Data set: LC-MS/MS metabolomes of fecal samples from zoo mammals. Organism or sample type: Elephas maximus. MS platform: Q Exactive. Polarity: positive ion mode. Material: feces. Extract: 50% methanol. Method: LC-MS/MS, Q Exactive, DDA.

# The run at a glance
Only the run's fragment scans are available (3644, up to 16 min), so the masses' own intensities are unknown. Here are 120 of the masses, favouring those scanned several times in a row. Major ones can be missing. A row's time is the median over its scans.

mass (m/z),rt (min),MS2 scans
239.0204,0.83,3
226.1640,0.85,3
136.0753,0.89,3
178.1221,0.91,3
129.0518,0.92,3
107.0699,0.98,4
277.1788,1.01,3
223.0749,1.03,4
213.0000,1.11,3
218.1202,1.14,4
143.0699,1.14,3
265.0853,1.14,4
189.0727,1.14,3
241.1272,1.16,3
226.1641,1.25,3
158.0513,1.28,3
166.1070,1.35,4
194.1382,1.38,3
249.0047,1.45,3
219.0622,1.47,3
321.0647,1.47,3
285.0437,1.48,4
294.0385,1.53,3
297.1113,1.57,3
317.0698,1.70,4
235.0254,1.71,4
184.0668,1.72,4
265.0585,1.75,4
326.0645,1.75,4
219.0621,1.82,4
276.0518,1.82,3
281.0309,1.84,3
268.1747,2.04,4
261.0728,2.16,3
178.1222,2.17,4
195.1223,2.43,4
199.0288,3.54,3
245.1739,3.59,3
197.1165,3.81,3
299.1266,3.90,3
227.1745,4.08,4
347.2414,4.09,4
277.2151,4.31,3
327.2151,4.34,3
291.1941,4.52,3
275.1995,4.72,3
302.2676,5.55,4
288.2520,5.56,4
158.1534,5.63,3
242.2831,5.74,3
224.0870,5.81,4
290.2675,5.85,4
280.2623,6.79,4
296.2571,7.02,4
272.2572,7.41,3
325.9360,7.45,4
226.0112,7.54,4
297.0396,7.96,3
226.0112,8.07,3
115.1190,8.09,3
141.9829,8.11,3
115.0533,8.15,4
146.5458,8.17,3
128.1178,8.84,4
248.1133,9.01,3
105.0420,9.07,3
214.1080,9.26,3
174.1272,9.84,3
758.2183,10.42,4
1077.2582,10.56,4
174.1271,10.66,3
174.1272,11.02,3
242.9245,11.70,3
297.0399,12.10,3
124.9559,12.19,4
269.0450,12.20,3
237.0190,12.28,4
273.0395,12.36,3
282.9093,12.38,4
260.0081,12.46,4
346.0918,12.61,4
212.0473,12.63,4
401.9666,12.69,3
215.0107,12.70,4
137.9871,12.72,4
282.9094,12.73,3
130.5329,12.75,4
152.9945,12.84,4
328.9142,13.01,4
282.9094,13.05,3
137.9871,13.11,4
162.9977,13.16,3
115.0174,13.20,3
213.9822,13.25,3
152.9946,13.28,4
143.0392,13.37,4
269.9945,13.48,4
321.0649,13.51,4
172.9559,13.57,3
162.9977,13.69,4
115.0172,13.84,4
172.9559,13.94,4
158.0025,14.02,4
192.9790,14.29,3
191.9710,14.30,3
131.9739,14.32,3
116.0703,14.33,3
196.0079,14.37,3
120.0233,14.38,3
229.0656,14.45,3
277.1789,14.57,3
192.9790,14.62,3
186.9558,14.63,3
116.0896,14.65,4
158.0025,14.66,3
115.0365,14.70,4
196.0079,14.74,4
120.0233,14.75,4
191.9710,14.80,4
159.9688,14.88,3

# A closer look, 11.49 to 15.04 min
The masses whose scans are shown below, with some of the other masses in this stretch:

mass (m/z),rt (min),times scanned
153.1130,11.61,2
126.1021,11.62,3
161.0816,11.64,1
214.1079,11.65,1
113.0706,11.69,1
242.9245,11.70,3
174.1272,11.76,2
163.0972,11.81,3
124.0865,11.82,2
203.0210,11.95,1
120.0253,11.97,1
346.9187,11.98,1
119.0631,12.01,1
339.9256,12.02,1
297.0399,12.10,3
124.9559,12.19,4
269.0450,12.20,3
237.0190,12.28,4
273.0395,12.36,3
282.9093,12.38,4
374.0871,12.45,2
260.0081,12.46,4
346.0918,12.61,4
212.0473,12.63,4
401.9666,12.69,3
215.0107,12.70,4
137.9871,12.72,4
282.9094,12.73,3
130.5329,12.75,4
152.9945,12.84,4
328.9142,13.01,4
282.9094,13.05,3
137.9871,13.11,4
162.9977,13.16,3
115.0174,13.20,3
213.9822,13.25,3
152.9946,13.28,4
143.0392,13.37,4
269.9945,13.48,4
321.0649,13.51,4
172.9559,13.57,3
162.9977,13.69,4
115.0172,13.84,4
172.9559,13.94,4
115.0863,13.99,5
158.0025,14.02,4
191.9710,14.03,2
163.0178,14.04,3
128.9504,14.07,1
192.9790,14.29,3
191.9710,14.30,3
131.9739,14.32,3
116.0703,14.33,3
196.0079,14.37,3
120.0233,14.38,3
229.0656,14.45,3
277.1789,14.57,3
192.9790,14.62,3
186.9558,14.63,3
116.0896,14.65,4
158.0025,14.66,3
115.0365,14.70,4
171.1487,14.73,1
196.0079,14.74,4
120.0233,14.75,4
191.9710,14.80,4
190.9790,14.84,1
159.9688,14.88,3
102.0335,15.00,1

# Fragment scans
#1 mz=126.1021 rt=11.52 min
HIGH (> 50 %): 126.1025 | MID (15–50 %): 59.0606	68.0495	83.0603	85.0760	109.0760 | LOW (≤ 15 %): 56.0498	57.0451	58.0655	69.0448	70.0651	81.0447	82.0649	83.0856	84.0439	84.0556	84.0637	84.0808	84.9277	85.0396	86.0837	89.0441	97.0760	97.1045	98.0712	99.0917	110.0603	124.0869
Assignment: Fragment formulas: 109.0760 C6H9N2+, 85.0760 C4H9N2+, 83.0603 C4H7N2+, 82.0649 C5H8N+, 68.0495 C4H6N+, 59.0606 C2H7N2+. Ion formula C6H12N3+; adduct and structure open.

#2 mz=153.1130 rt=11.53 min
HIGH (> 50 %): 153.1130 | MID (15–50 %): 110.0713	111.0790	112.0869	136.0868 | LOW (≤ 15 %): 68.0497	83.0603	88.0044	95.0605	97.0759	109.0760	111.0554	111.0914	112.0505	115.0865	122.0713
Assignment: Peaks explained: 136.0868 C7H10N3+, 122.0713 C6H8N3+, 112.0869 C5H10N3+, 111.0914 C6H11N2+, 110.0713 C5H8N3+, 95.0605 C5H7N2+. Ion formula C7H13N4+; adduct and structure open.

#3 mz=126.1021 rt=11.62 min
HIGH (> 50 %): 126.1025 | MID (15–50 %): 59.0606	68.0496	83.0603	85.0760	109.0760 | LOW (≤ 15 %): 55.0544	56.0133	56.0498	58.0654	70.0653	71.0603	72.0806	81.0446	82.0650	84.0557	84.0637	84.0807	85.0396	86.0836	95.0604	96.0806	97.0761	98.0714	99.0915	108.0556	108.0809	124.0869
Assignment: Fragments: 109.0760 C6H9N2+, 85.0760 C4H9N2+, 83.0603 C4H7N2+, 82.0650 C5H8N+, 68.0496 C4H6N+, 59.0606 C2H7N2+. Ion formula C6H12N3+; adduct and structure open.

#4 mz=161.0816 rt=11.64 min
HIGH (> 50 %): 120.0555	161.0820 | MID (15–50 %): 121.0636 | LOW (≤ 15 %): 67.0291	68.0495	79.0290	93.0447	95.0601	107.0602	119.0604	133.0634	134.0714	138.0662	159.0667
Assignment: Assigned product ions: 134.0714 C7H8N3+, 120.0555 C6H6N3+, 93.0447 C5H5N2+, 79.0290 C4H3N2+. Ion formula C8H9N4+; adduct and structure open.

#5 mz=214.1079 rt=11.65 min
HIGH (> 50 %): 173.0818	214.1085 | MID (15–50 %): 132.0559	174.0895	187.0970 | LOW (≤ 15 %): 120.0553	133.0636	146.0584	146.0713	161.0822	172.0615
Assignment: Assigned product ions: 187.0970 C10H11N4+, 173.0818 C9H9N4+, 132.0559 C7H6N3+. Ion formula C11H12N5+; adduct and structure open.

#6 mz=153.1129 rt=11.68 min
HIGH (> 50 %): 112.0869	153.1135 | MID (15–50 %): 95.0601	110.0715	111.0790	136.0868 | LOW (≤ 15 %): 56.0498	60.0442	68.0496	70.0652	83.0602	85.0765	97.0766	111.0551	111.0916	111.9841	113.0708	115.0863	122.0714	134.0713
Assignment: Ion formula C7H13N4+; adduct and structure open.

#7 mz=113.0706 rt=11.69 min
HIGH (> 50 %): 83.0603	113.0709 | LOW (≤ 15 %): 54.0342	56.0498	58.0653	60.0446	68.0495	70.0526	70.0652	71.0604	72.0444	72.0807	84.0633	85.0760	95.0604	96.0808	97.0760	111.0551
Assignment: Peaks explained: 83.0603 C4H7N2+, 54.0342 C3H4N+. Ion formula C5H9N2O+; adduct and structure open.

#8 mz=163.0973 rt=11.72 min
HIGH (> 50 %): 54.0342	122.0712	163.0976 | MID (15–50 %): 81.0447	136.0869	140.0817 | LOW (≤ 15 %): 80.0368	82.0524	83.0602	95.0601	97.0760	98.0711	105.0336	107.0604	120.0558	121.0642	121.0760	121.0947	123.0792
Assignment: Fragments: 122.0712 C6H8N3+, 81.0447 C4H5N2+, 54.0342 C3H4N+. Ion formula C8H11N4+; adduct and structure open.

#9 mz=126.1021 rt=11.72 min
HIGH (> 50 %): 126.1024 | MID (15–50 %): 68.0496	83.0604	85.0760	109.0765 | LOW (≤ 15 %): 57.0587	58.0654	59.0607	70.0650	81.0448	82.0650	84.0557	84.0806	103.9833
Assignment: Peaks explained: 85.0760 C4H9N2+, 83.0604 C4H7N2+, 68.0496 C4H6N+. Ion formula C6H12N3+; adduct and structure open.

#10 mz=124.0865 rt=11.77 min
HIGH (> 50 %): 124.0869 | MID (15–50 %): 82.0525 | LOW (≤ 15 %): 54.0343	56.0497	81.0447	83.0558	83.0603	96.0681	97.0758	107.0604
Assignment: Assigned product ions: 83.0603 C4H7N2+, 81.0447 C4H5N2+, 56.0497 C3H6N+. Ion formula C6H10N3+; adduct and structure open.

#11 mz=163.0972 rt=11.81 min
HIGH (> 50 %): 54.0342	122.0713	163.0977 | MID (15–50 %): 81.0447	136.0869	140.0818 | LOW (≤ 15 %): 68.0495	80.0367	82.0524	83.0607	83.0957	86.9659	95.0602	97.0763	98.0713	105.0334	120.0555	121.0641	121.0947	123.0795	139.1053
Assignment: Peaks explained: 136.0869 C7H10N3+, 122.0713 C6H8N3+, 81.0447 C4H5N2+, 54.0342 C3H4N+. Ion formula C8H11N4+; adduct and structure open.

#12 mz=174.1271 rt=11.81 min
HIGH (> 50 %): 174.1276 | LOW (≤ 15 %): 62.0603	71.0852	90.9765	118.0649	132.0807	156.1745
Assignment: Assigned product ions: 132.0807 C9H10N+, 118.0649 C8H8N+, 71.0852 C5H11+. C12H16N+; most likely C12H15N as [M+H]+. No structure assigned.

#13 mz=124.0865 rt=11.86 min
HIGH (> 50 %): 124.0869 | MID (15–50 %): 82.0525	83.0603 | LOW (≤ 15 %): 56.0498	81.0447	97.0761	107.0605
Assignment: Fragment formulas: 83.0603 C4H7N2+, 81.0447 C4H5N2+, 56.0498 C3H6N+. Ion formula C6H10N3+; adduct and structure open.

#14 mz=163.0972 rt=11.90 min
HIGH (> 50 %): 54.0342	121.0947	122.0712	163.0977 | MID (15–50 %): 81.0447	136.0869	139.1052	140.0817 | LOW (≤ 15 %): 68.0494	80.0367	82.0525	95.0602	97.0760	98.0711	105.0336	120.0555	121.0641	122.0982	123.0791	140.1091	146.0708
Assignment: Losses from the precursor: HCN to 136.0869. Fragment formulas: 136.0869 C7H10N3+, 122.0712 C6H8N3+, 120.0555 C6H6N3+, 95.0602 C5H7N2+, 81.0447 C4H5N2+, 54.0342 C3H4N+. Ion formula C8H11N4+; adduct and structure open.

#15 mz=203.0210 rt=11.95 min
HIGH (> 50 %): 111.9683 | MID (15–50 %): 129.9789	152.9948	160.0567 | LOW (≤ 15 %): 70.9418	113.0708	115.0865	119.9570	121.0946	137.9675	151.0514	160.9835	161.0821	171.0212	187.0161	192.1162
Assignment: Likely inorganic or metal-containing ion.

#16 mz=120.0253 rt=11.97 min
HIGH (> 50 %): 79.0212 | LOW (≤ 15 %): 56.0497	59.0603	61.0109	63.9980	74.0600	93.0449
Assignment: No formula scored well. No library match.

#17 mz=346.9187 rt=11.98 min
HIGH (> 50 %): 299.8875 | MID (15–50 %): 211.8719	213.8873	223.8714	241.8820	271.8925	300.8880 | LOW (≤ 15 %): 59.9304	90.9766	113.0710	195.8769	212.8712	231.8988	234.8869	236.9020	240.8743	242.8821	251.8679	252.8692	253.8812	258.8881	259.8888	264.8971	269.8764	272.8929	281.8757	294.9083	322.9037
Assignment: Likely inorganic or metal-containing ion.

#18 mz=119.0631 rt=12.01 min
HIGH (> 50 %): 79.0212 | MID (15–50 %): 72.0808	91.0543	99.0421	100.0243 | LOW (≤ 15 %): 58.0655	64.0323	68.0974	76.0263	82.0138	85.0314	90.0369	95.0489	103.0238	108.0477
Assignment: By mass alone: 72.0808 C4H10N+, 58.0655 C3H8N+. No formula scored well. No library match.

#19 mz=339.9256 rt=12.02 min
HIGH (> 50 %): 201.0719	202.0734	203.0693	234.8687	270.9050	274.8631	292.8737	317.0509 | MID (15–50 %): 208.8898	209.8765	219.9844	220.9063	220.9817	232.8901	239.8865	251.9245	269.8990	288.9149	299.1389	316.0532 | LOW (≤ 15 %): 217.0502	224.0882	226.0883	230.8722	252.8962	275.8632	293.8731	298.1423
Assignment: Likely inorganic or metal-containing ion.

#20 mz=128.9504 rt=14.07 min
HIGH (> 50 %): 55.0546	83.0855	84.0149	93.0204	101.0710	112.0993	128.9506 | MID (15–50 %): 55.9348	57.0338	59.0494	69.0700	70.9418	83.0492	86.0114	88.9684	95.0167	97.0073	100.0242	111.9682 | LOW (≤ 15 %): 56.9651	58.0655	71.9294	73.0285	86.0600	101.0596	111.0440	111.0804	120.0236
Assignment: Probably not a sample metabolite as such: iron adduct ion, FeC2H3NO2+. This scan alone may not settle the call.

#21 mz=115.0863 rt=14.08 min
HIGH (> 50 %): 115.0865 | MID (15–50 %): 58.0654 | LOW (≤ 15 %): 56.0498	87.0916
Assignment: Losses from the precursor: CO to 87.0916. Assigned ions: 87.0916 C4H11N2+, 58.0654 C3H8N+. [M+H]+ of C5H10N2O; best candidate, uncertain: 1,3-Dimethyl-2-imidazolidinone, CN1CCN(C)C1=O.
Candidates for C5H10N2O [M+H]+, with the chance of each:
- 1,3-Dimethyl-2-imidazolidinone, CN1CCN(C)C1=O: 68%
- 1-methylpiperazin-2-one, CN1CCNCC1=O: 7%
- something else: 25%

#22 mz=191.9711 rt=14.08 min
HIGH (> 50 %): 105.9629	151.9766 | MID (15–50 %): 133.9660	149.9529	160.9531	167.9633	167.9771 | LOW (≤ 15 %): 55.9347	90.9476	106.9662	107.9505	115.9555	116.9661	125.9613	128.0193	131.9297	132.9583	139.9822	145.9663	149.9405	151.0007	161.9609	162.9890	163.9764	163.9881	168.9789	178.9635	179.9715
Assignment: Likely inorganic or metal-containing ion.

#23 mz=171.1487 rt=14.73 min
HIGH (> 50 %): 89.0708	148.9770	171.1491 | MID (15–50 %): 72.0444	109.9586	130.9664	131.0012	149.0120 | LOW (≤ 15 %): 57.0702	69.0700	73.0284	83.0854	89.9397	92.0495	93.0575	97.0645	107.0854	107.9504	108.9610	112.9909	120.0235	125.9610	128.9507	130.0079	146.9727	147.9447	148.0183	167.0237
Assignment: Peaks explained: 89.0708 C3H9N2O+, 72.0444 C3H6NO+. Tentative composition C9H19N2O+.

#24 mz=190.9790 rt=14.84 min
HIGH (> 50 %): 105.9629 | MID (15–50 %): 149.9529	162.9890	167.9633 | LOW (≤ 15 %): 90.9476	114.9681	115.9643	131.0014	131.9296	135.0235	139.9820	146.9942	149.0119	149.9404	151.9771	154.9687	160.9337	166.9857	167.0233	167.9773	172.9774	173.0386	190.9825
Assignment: Likely inorganic or metal-containing ion.

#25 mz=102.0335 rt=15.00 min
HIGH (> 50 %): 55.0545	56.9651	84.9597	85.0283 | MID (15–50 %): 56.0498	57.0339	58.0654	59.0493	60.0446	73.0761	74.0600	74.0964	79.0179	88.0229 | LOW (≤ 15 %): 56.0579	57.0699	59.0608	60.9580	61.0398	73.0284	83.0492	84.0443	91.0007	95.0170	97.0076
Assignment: No formula scored well. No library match.

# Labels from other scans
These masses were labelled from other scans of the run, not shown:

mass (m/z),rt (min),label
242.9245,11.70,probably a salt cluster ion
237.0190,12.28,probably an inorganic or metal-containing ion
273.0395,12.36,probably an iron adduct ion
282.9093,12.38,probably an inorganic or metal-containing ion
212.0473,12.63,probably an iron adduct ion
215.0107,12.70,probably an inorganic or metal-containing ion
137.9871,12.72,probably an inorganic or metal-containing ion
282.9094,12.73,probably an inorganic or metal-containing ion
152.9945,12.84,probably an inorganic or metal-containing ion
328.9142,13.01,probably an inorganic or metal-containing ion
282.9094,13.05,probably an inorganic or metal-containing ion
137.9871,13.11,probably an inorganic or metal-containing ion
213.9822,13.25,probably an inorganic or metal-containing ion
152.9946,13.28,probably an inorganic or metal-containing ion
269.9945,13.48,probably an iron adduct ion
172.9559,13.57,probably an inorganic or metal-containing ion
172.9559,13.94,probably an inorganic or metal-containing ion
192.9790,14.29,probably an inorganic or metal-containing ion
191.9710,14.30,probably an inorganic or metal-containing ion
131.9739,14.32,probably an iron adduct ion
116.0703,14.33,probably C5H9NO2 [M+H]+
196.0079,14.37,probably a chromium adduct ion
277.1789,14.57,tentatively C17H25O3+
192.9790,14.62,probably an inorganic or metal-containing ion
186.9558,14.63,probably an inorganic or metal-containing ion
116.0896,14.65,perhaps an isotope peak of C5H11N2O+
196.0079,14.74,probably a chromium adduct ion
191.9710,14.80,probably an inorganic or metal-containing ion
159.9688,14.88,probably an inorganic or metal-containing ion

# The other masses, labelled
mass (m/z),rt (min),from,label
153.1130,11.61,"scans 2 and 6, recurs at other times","C7H13N4+ (perhaps background, or a peak's tail)"
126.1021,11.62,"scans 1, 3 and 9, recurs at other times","C6H12N3+ (perhaps background, or a peak's tail)"
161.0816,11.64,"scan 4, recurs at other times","C8H9N4+ (perhaps background, or a peak's tail)"
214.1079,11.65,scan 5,C11H12N5+
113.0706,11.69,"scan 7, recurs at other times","C5H9N2O+ (perhaps background, or a peak's tail)"
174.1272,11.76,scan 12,probably C12H15N [M+H]+
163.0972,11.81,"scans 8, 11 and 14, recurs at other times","C8H11N4+ (perhaps background, or a peak's tail)"
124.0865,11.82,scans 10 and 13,C6H10N3+
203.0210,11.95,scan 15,probably an inorganic or metal-containing ion
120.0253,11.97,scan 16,unassigned
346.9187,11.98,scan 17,probably an inorganic or metal-containing ion
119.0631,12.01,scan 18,unassigned
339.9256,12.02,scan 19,probably an inorganic or metal-containing ion
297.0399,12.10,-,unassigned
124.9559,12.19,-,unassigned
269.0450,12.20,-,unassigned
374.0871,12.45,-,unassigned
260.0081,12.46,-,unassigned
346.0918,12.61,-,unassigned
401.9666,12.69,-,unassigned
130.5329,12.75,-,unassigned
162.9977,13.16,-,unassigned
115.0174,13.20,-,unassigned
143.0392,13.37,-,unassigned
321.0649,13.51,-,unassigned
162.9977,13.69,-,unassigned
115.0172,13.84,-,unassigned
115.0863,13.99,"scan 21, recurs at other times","tentatively 1,3-Dimethyl-2-imidazolidinone, C5H10N2O [M+H]+ (perhaps background, or a peak's tail)"
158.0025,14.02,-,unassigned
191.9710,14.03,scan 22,probably an inorganic or metal-containing ion
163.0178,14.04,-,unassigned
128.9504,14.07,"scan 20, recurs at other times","probably an iron adduct ion (perhaps background, or a peak's tail)"
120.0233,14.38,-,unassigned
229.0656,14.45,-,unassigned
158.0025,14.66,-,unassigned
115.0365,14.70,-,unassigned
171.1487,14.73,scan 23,tentatively C9H19N2O+
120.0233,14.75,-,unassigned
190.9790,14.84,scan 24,probably an inorganic or metal-containing ion
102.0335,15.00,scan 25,unassigned